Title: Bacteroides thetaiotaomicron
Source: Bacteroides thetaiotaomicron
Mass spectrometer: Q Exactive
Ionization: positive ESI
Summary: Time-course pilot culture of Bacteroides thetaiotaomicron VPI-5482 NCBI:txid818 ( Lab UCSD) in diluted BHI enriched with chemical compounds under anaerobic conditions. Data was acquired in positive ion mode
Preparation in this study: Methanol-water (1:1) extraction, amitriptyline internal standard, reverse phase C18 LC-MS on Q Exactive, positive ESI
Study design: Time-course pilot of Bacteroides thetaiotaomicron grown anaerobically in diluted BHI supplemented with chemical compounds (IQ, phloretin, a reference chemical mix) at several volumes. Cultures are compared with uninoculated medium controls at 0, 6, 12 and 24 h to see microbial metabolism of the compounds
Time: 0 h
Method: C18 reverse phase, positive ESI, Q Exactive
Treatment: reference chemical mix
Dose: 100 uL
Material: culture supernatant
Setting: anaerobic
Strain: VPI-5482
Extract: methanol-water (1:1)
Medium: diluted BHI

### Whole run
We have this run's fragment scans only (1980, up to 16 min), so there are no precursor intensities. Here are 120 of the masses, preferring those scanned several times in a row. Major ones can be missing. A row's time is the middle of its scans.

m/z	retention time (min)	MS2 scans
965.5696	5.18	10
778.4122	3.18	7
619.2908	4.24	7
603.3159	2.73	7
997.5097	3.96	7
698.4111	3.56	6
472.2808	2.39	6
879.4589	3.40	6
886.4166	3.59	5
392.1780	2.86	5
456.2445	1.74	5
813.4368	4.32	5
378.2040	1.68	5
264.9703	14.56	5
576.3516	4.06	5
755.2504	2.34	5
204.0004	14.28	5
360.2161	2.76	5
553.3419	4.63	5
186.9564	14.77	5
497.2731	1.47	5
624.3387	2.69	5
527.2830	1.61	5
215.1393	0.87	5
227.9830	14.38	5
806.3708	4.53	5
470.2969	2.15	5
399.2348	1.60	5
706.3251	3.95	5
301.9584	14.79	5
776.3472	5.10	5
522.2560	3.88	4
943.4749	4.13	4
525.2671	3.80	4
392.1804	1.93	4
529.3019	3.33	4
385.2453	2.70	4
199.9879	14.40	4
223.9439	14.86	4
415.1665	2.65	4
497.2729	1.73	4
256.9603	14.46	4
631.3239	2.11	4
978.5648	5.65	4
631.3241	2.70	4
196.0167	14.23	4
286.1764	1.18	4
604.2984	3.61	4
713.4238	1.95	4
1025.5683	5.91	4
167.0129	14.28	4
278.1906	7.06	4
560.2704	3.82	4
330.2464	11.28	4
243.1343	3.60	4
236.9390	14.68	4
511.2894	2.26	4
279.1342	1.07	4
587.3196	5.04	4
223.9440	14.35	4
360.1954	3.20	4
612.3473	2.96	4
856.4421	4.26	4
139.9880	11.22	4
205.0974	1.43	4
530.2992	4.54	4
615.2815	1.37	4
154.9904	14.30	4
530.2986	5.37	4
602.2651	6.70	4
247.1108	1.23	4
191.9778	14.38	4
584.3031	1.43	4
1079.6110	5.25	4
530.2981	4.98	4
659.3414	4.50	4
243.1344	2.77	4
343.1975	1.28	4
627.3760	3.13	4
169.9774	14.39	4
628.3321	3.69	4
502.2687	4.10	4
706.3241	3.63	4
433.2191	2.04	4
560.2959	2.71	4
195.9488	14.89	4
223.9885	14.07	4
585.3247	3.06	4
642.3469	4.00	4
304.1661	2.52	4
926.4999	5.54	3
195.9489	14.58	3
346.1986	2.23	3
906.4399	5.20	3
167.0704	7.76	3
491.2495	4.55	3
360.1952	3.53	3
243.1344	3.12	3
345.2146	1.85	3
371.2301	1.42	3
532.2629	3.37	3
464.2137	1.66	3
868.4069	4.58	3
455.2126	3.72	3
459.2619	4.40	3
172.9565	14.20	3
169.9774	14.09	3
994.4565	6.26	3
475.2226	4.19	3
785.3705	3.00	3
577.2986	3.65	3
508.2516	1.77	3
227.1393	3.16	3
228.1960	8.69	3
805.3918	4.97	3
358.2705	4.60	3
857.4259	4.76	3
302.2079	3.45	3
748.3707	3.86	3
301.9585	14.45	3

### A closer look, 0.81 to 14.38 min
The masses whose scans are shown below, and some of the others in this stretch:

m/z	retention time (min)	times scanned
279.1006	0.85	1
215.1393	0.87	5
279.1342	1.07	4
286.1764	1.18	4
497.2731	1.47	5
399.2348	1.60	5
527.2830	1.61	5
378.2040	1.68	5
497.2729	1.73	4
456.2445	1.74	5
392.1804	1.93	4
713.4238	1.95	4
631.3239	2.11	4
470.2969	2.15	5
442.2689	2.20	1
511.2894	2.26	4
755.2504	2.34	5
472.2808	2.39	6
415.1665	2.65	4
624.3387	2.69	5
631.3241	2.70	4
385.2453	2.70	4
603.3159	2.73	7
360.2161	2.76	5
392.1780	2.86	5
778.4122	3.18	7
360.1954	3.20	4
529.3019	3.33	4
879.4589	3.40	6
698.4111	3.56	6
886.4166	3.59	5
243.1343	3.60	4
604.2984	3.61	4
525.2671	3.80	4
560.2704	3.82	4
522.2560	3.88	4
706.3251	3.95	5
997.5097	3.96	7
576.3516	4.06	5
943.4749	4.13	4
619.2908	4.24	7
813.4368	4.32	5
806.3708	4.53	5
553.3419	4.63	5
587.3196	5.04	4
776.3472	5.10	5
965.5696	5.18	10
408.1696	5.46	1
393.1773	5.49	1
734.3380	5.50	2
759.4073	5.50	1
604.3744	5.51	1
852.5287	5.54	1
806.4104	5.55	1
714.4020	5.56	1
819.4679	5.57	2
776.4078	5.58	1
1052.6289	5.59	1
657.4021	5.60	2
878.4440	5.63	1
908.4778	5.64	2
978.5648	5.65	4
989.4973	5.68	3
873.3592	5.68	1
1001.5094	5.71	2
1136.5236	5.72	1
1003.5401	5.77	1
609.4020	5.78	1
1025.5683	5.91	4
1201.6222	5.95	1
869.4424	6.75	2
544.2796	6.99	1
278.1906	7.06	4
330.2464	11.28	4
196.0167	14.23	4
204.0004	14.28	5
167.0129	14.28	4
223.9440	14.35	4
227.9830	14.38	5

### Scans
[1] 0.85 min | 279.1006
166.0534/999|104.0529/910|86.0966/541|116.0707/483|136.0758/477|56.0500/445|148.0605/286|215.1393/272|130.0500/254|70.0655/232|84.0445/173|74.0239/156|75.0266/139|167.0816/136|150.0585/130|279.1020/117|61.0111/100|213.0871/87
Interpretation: Likely formula C10H18N2O5S ([M+H]+, ion C10H19N2O5S+). (p = 0.78).
Ranked candidates for C10H18N2O5S [M+H]+: 0.15 Met-Glu, CSCCC(N)C(=O)NC(CCC(=O)O)C(=O)O; 0.13 gamma-Glutamylmethionine, CSCCC(NC(=O)CCC(N)C(=O)O)C(=O)O; 0.72 not listed
Peak assignments: 56.0500 = C3H6N+; 61.0111 = C2H5S+; 70.0655 = C4H8N+; 74.0239 = C2H4NO2+; 75.0266 = C3H7S+; 84.0445 = C4H6NO+ (loss of C6H13NO4S); 86.0966 = C5H12N+ (loss of C5H7NO5S); 104.0529 = C4H10NS+ (loss of C6H9NO5); 116.0707 = C5H10NO2+ (loss of C5H9NO3S); 130.0500 = C5H8NO3+ (loss of C5H11NO2S); 136.0758 = C8H10NO+; 148.0605 = C5H10NO4+ (loss of C5H9NOS); 150.0585 = C5H12NO2S+ (loss of C5H7NO3); 166.0534 = C5H12NO3S+ (loss of C5H7NO2); 167.0816 = C8H11N2O2+; 213.0871 = C9H13N2O4+; 215.1393 = C10H19N2O3+ (loss of O2S); 279.1020 = C10H19N2O5S+ precursor

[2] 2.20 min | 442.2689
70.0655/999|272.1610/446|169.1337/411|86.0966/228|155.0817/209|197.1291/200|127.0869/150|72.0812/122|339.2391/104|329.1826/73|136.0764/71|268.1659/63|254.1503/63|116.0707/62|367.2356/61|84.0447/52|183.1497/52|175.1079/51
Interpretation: Tentatively CCC(C)C(N)C(=O)N1CCCC1C(=O)NCC(=O)NC(C(=O)NCC(=O)O)C(C)C or a related isomer (C20H35N5O6, [M+H]+). (p = 0.51).
Peak assignments: 70.0655 = C4H8N+; 72.0812 = C4H10N+; 84.0447 = C4H6NO+; 86.0966 = C5H12N+; 116.0707 = C5H10NO2+; 127.0869 = C6H11N2O+; 136.0764 = C8H10NO+; 155.0817 = C7H11N2O2+; 169.1337 = C9H17N2O+; 175.1079 = C7H15N2O3+; 183.1497 = C10H19N2O+; 197.1291 = C10H17N2O2+; 254.1503 = C12H20N3O3+ (loss of C8H16N2O3); 268.1659 = C13H22N3O3+ (loss of C7H14N2O3); 272.1610 = C12H22N3O4+ (loss of C8H14N2O2); 329.1826 = C14H25N4O5+ (loss of C6H11NO); 339.2391 = C17H31N4O3+ (loss of C3H5NO3)

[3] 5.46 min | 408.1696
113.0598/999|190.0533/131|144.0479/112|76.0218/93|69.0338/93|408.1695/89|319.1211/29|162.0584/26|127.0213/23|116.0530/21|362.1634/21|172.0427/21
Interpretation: Formula candidates: C17H30NO8S+ 0.55. Assuming C17H30NO8S+: fragment formulas: 190.0533 C7H12NO3S+, 144.0479 C6H10NOS+, 113.0598 C6H9O2+, 76.0218 C2H6NS+, 69.0338 C4H5O+.

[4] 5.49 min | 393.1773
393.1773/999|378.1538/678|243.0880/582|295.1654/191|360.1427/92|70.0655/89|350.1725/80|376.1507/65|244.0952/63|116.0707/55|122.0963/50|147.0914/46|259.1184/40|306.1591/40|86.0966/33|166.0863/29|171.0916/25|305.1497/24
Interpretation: Likely Cc1cc2c(cc1C)N(CC(O)C(O)C(O)CO)c1[nH]c(=O)[nH]c(=O)c1N2C (C18H24N4O6, [M+H]+). (p = 0.72).
Ranked candidates for C18H24N4O6 [M+H]+: 0.72 Cc1cc2c(cc1C)N(CC(O)C(O)C(O)CO)c1[nH]c(=O)[nH]c(=O)c1N2C; 0.28 not listed
Peak assignments: 70.0655 = C4H8N+; 86.0966 = C5H12N+; 116.0707 = C5H10NO2+; 122.0963 = C8H12N+; 147.0914 = C9H11N2+; 166.0863 = C9H12NO2+; 243.0880 = C12H11N4O2+ (loss of C6H14O4); 295.1654 = C15H23N2O4+ (loss of C3H2N2O2); 350.1725 = C17H24N3O5+ (loss of HNCO); 360.1427 = C17H20N4O5+•; 376.1507 = C18H22N3O6+ (loss of NH3); 378.1538 = C17H22N4O6+•; 393.1773 = C18H25N4O6+ precursor

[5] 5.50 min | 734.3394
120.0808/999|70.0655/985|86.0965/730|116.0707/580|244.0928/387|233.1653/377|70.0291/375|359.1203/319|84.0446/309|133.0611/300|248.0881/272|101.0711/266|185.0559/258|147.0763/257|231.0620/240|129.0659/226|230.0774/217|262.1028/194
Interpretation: Likely formula C33H47N7O12 ([M+H]+, ion C33H48N7O12+). (p = 0.80).
Peak assignments: 70.0291 = C3H4NO+; 70.0655 = C4H8N+; 84.0446 = C4H6NO+; 86.0965 = C5H12N+; 101.0711 = C4H9N2O+; 116.0707 = C5H10NO2+; 120.0808 = C8H10N+; 129.0659 = C5H9N2O2+; 133.0611 = C4H9N2O3+; 147.0763 = C5H11N2O3+; 185.0559 = C7H9N2O4+; 230.0774 = C8H12N3O5+; 233.1653 = C14H21N2O+; 244.0928 = C9H14N3O5+; 248.0881 = C8H14N3O6+; 262.1028 = C9H16N3O6+; 359.1203 = C13H19N4O8+

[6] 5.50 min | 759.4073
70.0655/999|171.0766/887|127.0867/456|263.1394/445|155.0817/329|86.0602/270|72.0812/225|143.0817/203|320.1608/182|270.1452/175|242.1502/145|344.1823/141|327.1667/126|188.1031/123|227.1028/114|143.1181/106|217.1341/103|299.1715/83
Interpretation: Ion formula probably C36H55N8O10+. This ion alone may not settle the call. (p = 0.59).
Peak assignments: 70.0655 = C4H8N+; 72.0812 = C4H10N+; 86.0602 = C4H8NO+; 127.0867 = C6H11N2O+; 143.0817 = C6H11N2O2+; 143.1181 = C7H15N2O+; 155.0817 = C7H11N2O2+; 171.0766 = C7H11N2O3+; 188.1031 = C7H14N3O3+; 217.1341 = C13H17N2O+; 227.1028 = C10H15N2O4+; 242.1502 = C11H20N3O3+; 263.1394 = C14H19N2O3+; 270.1452 = C12H20N3O4+; 320.1608 = C16H22N3O4+

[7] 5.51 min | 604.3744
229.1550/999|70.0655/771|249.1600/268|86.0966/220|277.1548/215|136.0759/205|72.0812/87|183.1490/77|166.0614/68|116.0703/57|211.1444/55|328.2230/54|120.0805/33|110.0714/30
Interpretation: Tentatively CCC(C)C(NC(=O)C(N)Cc1ccc(O)cc1)C(=O)NC(C(=O)N1CCCC1C(=O)NC(CC(C)C)C(=O)O)C(C)C or a related isomer (C31H49N5O7, [M+H]+). (p = 0.52).
Ranked candidates for C31H49N5O7 [M+H]+: 0.10 CCC(C)C(NC(=O)C(N)Cc1ccc(O)cc1)C(=O)NC(C(=O)N1CCCC1C(=O)NC(CC(C)C)C(=O)O)C(C)C; 0.90 not listed
Peak assignments: 70.0655 = C4H8N+; 72.0812 = C4H10N+; 86.0966 = C5H12N+; 116.0703 = C5H10NO2+; 136.0759 = C8H10NO+; 166.0614 = C7H8N3O2+; 183.1490 = C10H19N2O+; 211.1444 = C11H19N2O2+; 229.1550 = C11H21N2O3+; 249.1600 = C14H21N2O2+; 277.1548 = C15H21N2O3+; 328.2230 = C16H30N3O4+

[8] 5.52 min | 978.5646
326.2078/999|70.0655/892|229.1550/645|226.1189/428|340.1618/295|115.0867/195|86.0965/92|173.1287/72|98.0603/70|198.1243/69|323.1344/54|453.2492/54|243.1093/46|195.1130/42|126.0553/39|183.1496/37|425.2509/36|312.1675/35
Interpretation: Ion formula probably C45H76N11O13+. (p = 0.59).
Peak assignments: 70.0655 = C4H8N+; 86.0965 = C5H12N+; 98.0603 = C5H8NO+; 115.0867 = C5H11N2O+; 173.1287 = C8H17N2O2+; 195.1130 = C10H15N2O2+; 198.1243 = C9H16N3O2+; 226.1189 = C10H16N3O3+; 229.1550 = C11H21N2O3+; 326.2078 = C16H28N3O4+

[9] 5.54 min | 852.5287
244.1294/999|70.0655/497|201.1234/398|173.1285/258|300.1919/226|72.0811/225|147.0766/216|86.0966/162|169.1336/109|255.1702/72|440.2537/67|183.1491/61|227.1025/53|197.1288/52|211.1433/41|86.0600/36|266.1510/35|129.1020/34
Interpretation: Low-mass fragments fit 173.1285 C8H17N2O2+, 169.1336 C9H17N2O+, 147.0766 C5H11N2O3+, 86.0966 C5H12N+, 72.0811 C4H10N+, 70.0655 C4H8N+. Commonly read as 86.0966 (leucine or isoleucine immonium), 70.0655 (proline immonium), though other structures fit.

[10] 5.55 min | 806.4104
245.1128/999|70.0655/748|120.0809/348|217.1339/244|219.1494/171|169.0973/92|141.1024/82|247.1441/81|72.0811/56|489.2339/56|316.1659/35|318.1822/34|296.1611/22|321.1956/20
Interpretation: Likely CC(NC(=O)C(NC(=O)C(N)Cc1ccccc1)C(C)C)C(=O)N1CCCC1C(=O)NC(Cc1ccccc1)C(=O)N1CCCC1C(=O)NC(CCC(=O)O)C(=O)O or a close isomer (C41H55N7O10, [M+H]+). (p = 0.74).
Peak assignments: 70.0655 = C4H8N+; 72.0811 = C4H10N+; 120.0809 = C8H10N+; 141.1024 = C7H13N2O+; 169.0973 = C8H13N2O2+; 217.1339 = C13H17N2O+; 219.1494 = C13H19N2O+; 245.1128 = C10H17N2O5+; 247.1441 = C14H19N2O2+; 489.2339 = C24H33N4O7+

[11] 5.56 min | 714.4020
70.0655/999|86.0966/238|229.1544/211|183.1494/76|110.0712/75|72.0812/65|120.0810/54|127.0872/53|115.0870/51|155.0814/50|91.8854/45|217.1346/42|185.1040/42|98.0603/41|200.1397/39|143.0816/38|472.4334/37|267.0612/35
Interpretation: Low-mass fragments fit 155.0814 C7H11N2O2+, 127.0872 C6H11N2O+, 120.0810 C8H10N+, 115.0870 C5H11N2O+, 110.0712 C5H8N3+, 86.0966 C5H12N+, 72.0812 C4H10N+, 70.0655 C4H8N+. Commonly read as 86.0966 (leucine or isoleucine immonium), 70.0655 (proline immonium), though other structures fit.

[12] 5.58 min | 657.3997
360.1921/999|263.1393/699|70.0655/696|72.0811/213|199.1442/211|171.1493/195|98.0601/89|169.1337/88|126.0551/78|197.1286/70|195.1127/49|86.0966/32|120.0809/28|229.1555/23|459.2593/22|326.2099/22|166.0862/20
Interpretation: Tentatively CC(C)C(N)C(=O)NC(C(=O)NC(C(=O)N1CCCC1C(=O)N1CCCC1C(=O)NC(Cc1ccccc1)C(=O)O)C(C)C)C(C)C or a related isomer (C34H52N6O7, [M+H]+). (p = 0.68).
Peak assignments: 70.0655 = C4H8N+; 72.0811 = C4H10N+; 98.0601 = C5H8NO+; 126.0551 = C6H8NO2+; 169.1337 = C9H17N2O+; 171.1493 = C9H19N2O+; 195.1127 = C10H15N2O2+; 197.1286 = C10H17N2O2+; 199.1442 = C10H19N2O2+; 263.1393 = C14H19N2O3+; 360.1921 = C19H26N3O4+

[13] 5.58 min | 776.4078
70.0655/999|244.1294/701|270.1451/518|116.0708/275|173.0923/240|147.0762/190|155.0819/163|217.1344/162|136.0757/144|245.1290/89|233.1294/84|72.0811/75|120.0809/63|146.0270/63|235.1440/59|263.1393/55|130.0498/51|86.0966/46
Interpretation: Low-mass fragments fit 173.0923 C7H13N2O3+, 155.0819 C7H11N2O2+, 147.0762 C5H11N2O3+, 136.0757 C8H10NO+, 130.0498 C5H8NO3+, 120.0809 C8H10N+, 116.0708 C5H10NO2+, 72.0811 C4H10N+, 70.0655 C4H8N+. Commonly read as 70.0655 (proline immonium), though other structures fit.

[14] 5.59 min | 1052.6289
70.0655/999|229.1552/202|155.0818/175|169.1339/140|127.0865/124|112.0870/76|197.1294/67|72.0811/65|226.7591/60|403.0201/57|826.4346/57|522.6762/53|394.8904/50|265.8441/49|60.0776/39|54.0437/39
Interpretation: Low-mass fragments fit 169.1339 C9H17N2O+, 155.0818 C7H11N2O2+, 127.0865 C6H11N2O+, 112.0870 C5H10N3+, 72.0811 C4H10N+, 70.0655 C4H8N+. Commonly read as 70.0655 (proline immonium), though other structures fit.

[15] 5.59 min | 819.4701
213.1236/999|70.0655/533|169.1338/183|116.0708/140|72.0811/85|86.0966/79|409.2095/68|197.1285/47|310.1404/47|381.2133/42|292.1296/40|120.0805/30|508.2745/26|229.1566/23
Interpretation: Low-mass fragments fit 169.1338 C9H17N2O+, 116.0708 C5H10NO2+, 86.0966 C5H12N+, 72.0811 C4H10N+, 70.0655 C4H8N+. Commonly read as 70.0655 (proline immonium), though other structures fit.

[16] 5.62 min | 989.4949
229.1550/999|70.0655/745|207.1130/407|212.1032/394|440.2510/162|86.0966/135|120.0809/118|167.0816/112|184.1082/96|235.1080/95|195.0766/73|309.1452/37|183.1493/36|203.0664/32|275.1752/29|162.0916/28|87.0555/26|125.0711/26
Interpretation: Ion formula probably C45H69N10O15+. (p = 0.81).
Peak assignments: 70.0655 = C4H8N+; 86.0966 = C5H12N+; 120.0809 = C8H10N+; 167.0816 = C8H11N2O2+; 184.1082 = C8H14N3O2+; 195.0766 = C9H11N2O3+; 207.1130 = C11H15N2O2+; 212.1032 = C9H14N3O3+; 229.1550 = C11H21N2O3+; 235.1080 = C12H15N2O3+

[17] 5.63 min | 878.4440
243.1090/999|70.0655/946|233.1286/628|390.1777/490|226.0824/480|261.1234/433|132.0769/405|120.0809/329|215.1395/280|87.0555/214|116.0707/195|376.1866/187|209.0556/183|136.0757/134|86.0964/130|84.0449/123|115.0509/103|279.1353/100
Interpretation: Likely formula C43H59N9O11 ([M+H]+, ion C43H60N9O11+). (p = 0.81).
Peak assignments: 70.0655 = C4H8N+; 84.0449 = C4H6NO+; 86.0964 = C5H12N+; 87.0555 = C3H7N2O+; 115.0509 = C4H7N2O2+; 116.0707 = C5H10NO2+; 120.0809 = C8H10N+; 132.0769 = C4H10N3O2+; 136.0757 = C8H10NO+; 209.0556 = C9H9N2O4+; 215.1395 = C10H19N2O3+; 226.0824 = C9H12N3O4+; 233.1286 = C13H17N2O2+; 243.1090 = C9H15N4O4+; 261.1234 = C14H17N2O3+; 279.1353 = C15H15N6+; 376.1866 = C19H26N3O5+

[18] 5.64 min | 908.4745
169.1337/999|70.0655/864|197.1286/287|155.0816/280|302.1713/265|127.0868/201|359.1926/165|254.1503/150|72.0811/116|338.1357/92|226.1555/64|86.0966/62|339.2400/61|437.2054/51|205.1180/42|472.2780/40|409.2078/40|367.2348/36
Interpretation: Low-mass fragments fit 169.1337 C9H17N2O+, 155.0816 C7H11N2O2+, 127.0868 C6H11N2O+, 86.0966 C5H12N+, 72.0811 C4H10N+, 70.0655 C4H8N+. Commonly read as 70.0655 (proline immonium), though other structures fit.

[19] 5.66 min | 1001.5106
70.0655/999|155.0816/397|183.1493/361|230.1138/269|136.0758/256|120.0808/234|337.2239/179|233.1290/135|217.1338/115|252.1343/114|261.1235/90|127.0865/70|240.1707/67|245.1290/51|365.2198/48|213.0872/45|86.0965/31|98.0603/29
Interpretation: Tentatively CCC(C)C(NC(=O)C1CCCN1C(=O)CNC(=O)C1CCCN1C(=O)C(Cc1ccccc1)NC(=O)C1CCCN1C(=O)C(N)Cc1ccc(O)cc1)C(=O)N1CCCC1C(=O)NC(CC(N)=O)C(=O)O or a related isomer (C50H68N10O12, [M+H]+). (p = 0.51).
Ranked candidates for C50H68N10O12 [M+H]+: 0.41 CCC(C)C(NC(=O)C1CCCN1C(=O)CNC(=O)C1CCCN1C(=O)C(Cc1ccccc1)NC(=O)C1CCCN1C(=O)C(N)Cc1ccc(O)cc1)C(=O)N1CCCC1C(=O)NC(CC(N)=O)C(=O)O; 0.59 not listed
Peak assignments: 70.0655 = C4H8N+; 120.0808 = C8H10N+; 127.0865 = C6H11N2O+; 136.0758 = C8H10NO+; 155.0816 = C7H11N2O2+; 183.1493 = C10H19N2O+; 213.0872 = C9H13N2O4+; 217.1338 = C13H17N2O+; 230.1138 = C9H16N3O4+; 233.1290 = C13H17N2O2+; 240.1707 = C12H22N3O2+; 245.1290 = C14H17N2O2+; 252.1343 = C12H18N3O3+; 261.1235 = C14H17N2O3+; 337.2239 = C17H29N4O3+

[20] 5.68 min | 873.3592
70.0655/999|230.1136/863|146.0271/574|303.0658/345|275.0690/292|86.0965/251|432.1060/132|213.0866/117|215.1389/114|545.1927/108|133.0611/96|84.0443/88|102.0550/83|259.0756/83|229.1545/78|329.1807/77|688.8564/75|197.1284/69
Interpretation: Low-mass fragments fit 102.0550 C4H8NO2+, 86.0965 C5H12N+, 84.0443 C4H6NO+, 70.0655 C4H8N+. Commonly read as 86.0965 (leucine or isoleucine immonium), 70.0655 (proline immonium), though other structures fit.

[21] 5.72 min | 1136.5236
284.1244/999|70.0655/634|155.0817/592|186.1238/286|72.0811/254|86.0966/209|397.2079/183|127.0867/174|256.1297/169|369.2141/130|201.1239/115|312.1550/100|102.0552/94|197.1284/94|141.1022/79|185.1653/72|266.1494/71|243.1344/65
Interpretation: Low-mass fragments fit 155.0817 C7H11N2O2+, 141.1022 C7H13N2O+, 127.0867 C6H11N2O+, 102.0552 C4H8NO2+, 86.0966 C5H12N+, 72.0811 C4H10N+, 70.0655 C4H8N+. Commonly read as 86.0966 (leucine or isoleucine immonium), 70.0655 (proline immonium), though other structures fit.

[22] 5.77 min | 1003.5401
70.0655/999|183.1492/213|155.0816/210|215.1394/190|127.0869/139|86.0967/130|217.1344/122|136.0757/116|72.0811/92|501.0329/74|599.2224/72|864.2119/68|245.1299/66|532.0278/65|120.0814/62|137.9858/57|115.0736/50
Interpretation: Low-mass fragments fit 155.0816 C7H11N2O2+, 136.0757 C8H10NO+, 127.0869 C6H11N2O+, 120.0814 C8H10N+, 86.0967 C5H12N+, 72.0811 C4H10N+, 70.0655 C4H8N+. Commonly read as 70.0655 (proline immonium), though other structures fit.

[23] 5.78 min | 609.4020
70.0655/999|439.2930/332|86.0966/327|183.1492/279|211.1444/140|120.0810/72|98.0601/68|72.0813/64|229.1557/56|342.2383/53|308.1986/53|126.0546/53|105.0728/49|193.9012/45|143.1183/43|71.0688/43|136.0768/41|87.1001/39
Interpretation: Low-mass fragments fit 120.0810 C8H10N+, 98.0601 C5H8NO+, 86.0966 C5H12N+, 72.0813 C4H10N+, 70.0655 C4H8N+. Commonly read as 86.0966 (leucine or isoleucine immonium), 70.0655 (proline immonium), though other structures fit. Formula candidates: C35H53N4O5+ 0.08.

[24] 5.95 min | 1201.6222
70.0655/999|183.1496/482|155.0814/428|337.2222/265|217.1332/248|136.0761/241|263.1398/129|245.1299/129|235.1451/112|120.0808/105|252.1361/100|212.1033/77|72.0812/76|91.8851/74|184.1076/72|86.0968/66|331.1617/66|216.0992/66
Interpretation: Tentatively CCC(C)C(NC(=O)C1CCCN1C(=O)CNC(=O)C1CCCN1C(=O)C(Cc1ccccc1)NC(=O)C1CCCN1C(=O)C(N)Cc1ccc(O)cc1)C(=O)N1CCCC1C(=O)NC(CC(N)=O)C(=O)NC(CO)C(=O)NC(CC(C)C)C(=O)O or a related isomer (C59H84N12O15, [M+H]+). (p = 0.52).
Peak assignments: 70.0655 = C4H8N+; 72.0812 = C4H10N+; 86.0968 = C5H12N+; 120.0808 = C8H10N+; 136.0761 = C8H10NO+; 155.0814 = C7H11N2O2+; 183.1496 = C10H19N2O+; 184.1076 = C8H14N3O2+; 212.1033 = C9H14N3O3+; 216.0992 = C9H10N7+; 217.1332 = C13H17N2O+; 235.1451 = C13H19N2O2+; 263.1398 = C14H19N2O3+

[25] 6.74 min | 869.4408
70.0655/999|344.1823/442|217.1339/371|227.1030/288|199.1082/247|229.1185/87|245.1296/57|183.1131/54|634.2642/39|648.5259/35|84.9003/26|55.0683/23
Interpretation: Likely formula C42H60N8O12 ([M+H]+, ion C42H61N8O12+). (p = 0.74).
Peak assignments: 70.0655 = C4H8N+; 183.1131 = C9H15N2O2+; 199.1082 = C9H15N2O3+; 217.1339 = C13H17N2O+; 227.1030 = C10H15N2O4+; 229.1185 = C10H17N2O4+; 245.1296 = C14H17N2O2+

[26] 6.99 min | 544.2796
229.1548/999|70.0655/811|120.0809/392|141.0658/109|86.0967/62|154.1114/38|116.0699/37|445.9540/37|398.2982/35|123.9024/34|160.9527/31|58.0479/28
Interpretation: Likely formula C27H37N5O7 ([M+H]+, ion C27H38N5O7+). (p = 0.89). Likely class: Polypeptides.
Peak assignments: 70.0655 = C4H8N+; 86.0967 = C5H12N+; 120.0809 = C8H10N+; 141.0658 = C6H9N2O2+; 229.1548 = C11H21N2O3+

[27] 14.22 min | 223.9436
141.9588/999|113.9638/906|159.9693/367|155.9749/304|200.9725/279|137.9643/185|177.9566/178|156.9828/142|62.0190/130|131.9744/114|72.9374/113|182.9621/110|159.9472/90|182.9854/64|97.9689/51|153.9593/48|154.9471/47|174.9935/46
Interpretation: Likely inorganic or metal-containing ion. (p = 0.80)

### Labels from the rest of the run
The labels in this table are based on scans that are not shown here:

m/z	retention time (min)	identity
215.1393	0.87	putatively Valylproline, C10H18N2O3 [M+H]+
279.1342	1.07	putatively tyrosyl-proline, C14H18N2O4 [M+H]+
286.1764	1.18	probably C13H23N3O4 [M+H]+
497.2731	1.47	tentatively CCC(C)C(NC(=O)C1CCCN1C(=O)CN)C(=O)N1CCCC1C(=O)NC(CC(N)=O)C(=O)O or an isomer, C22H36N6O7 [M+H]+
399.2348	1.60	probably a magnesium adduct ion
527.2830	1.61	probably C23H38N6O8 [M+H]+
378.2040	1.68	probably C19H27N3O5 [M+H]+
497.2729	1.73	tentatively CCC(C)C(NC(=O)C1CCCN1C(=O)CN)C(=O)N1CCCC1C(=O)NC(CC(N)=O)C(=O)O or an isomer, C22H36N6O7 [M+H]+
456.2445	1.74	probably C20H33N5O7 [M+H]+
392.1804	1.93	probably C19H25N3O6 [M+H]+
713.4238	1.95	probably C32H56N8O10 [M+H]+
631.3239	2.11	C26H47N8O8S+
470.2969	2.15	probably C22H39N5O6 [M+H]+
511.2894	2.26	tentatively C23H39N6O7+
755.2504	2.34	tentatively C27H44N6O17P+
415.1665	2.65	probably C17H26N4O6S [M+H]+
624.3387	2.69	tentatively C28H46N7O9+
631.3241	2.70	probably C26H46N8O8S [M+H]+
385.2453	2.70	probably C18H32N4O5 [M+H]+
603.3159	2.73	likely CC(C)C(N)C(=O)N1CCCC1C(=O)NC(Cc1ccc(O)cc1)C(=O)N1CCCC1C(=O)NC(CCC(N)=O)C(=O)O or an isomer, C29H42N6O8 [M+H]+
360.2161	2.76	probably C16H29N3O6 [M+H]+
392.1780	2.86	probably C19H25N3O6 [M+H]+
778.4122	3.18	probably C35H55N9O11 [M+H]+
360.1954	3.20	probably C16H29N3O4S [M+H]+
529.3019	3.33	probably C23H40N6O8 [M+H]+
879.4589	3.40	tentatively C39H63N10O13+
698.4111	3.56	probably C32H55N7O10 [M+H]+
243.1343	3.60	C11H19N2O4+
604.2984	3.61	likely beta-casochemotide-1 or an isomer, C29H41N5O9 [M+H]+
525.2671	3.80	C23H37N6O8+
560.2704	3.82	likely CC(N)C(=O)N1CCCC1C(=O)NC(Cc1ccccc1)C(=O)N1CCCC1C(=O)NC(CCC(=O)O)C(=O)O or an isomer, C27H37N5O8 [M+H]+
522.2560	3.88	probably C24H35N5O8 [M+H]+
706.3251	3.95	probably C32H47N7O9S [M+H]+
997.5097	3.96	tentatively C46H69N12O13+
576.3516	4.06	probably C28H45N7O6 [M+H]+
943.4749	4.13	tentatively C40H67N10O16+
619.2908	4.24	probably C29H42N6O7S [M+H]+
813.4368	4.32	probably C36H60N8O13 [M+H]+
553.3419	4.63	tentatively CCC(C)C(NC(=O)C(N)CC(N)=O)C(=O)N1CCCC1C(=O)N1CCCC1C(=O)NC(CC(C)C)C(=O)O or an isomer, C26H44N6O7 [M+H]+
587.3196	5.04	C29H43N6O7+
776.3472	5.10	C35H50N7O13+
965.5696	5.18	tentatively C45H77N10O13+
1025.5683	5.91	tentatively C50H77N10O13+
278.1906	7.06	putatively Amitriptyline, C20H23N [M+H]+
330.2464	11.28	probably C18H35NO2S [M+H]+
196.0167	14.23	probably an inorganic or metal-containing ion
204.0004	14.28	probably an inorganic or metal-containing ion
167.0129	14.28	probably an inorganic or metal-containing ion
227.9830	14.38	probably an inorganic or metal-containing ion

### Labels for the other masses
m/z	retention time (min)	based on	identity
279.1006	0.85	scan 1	probably C10H18N2O5S [M+H]+
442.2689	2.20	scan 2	tentatively CCC(C)C(N)C(=O)N1CCCC1C(=O)NCC(=O)NC(C(=O)NCC(=O)O)C(C)C or an isomer, C20H35N5O6 [M+H]+
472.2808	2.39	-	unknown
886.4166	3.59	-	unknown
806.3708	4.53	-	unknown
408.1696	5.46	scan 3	unknown
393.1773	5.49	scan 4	likely Cc1cc2c(cc1C)N(CC(O)C(O)C(O)CO)c1[nH]c(=O)[nH]c(=O)c1N2C, C18H24N4O6 [M+H]+
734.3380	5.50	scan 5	probably C33H47N7O12 [M+H]+
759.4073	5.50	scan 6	tentatively C36H55N8O10+
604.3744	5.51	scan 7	tentatively CCC(C)C(NC(=O)C(N)Cc1ccc(O)cc1)C(=O)NC(C(=O)N1CCCC1C(=O)NC(CC(C)C)C(=O)O)C(C)C or an isomer, C31H49N5O7 [M+H]+
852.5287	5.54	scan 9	unknown
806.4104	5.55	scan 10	likely CC(NC(=O)C(NC(=O)C(N)Cc1ccccc1)C(C)C)C(=O)N1CCCC1C(=O)NC(Cc1ccccc1)C(=O)N1CCCC1C(=O)NC(CCC(=O)O)C(=O)O or an isomer, C41H55N7O10 [M+H]+
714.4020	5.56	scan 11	unknown
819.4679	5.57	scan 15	unknown
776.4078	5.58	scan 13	unknown
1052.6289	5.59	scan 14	unknown
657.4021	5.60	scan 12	tentatively CC(C)C(N)C(=O)NC(C(=O)NC(C(=O)N1CCCC1C(=O)N1CCCC1C(=O)NC(Cc1ccccc1)C(=O)O)C(C)C)C(C)C or an isomer, C34H52N6O7 [M+H]+
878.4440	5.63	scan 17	probably C43H59N9O11 [M+H]+
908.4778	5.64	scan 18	unknown
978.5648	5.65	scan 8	tentatively C45H76N11O13+
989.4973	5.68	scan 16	tentatively C45H69N10O15+
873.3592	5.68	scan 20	unknown
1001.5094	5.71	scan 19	tentatively CCC(C)C(NC(=O)C1CCCN1C(=O)CNC(=O)C1CCCN1C(=O)C(Cc1ccccc1)NC(=O)C1CCCN1C(=O)C(N)Cc1ccc(O)cc1)C(=O)N1CCCC1C(=O)NC(CC(N)=O)C(=O)O or an isomer, C50H68N10O12 [M+H]+
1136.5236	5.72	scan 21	unknown
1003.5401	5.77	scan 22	unknown
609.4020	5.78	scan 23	unknown
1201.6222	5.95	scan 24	tentatively CCC(C)C(NC(=O)C1CCCN1C(=O)CNC(=O)C1CCCN1C(=O)C(Cc1ccccc1)NC(=O)C1CCCN1C(=O)C(N)Cc1ccc(O)cc1)C(=O)N1CCCC1C(=O)NC(CC(N)=O)C(=O)NC(CO)C(=O)NC(CC(C)C)C(=O)O or an isomer, C59H84N12O15 [M+H]+
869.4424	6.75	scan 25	probably C42H60N8O12 [M+H]+
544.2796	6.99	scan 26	probably C27H37N5O7 [M+H]+
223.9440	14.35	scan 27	probably an inorganic or metal-containing ion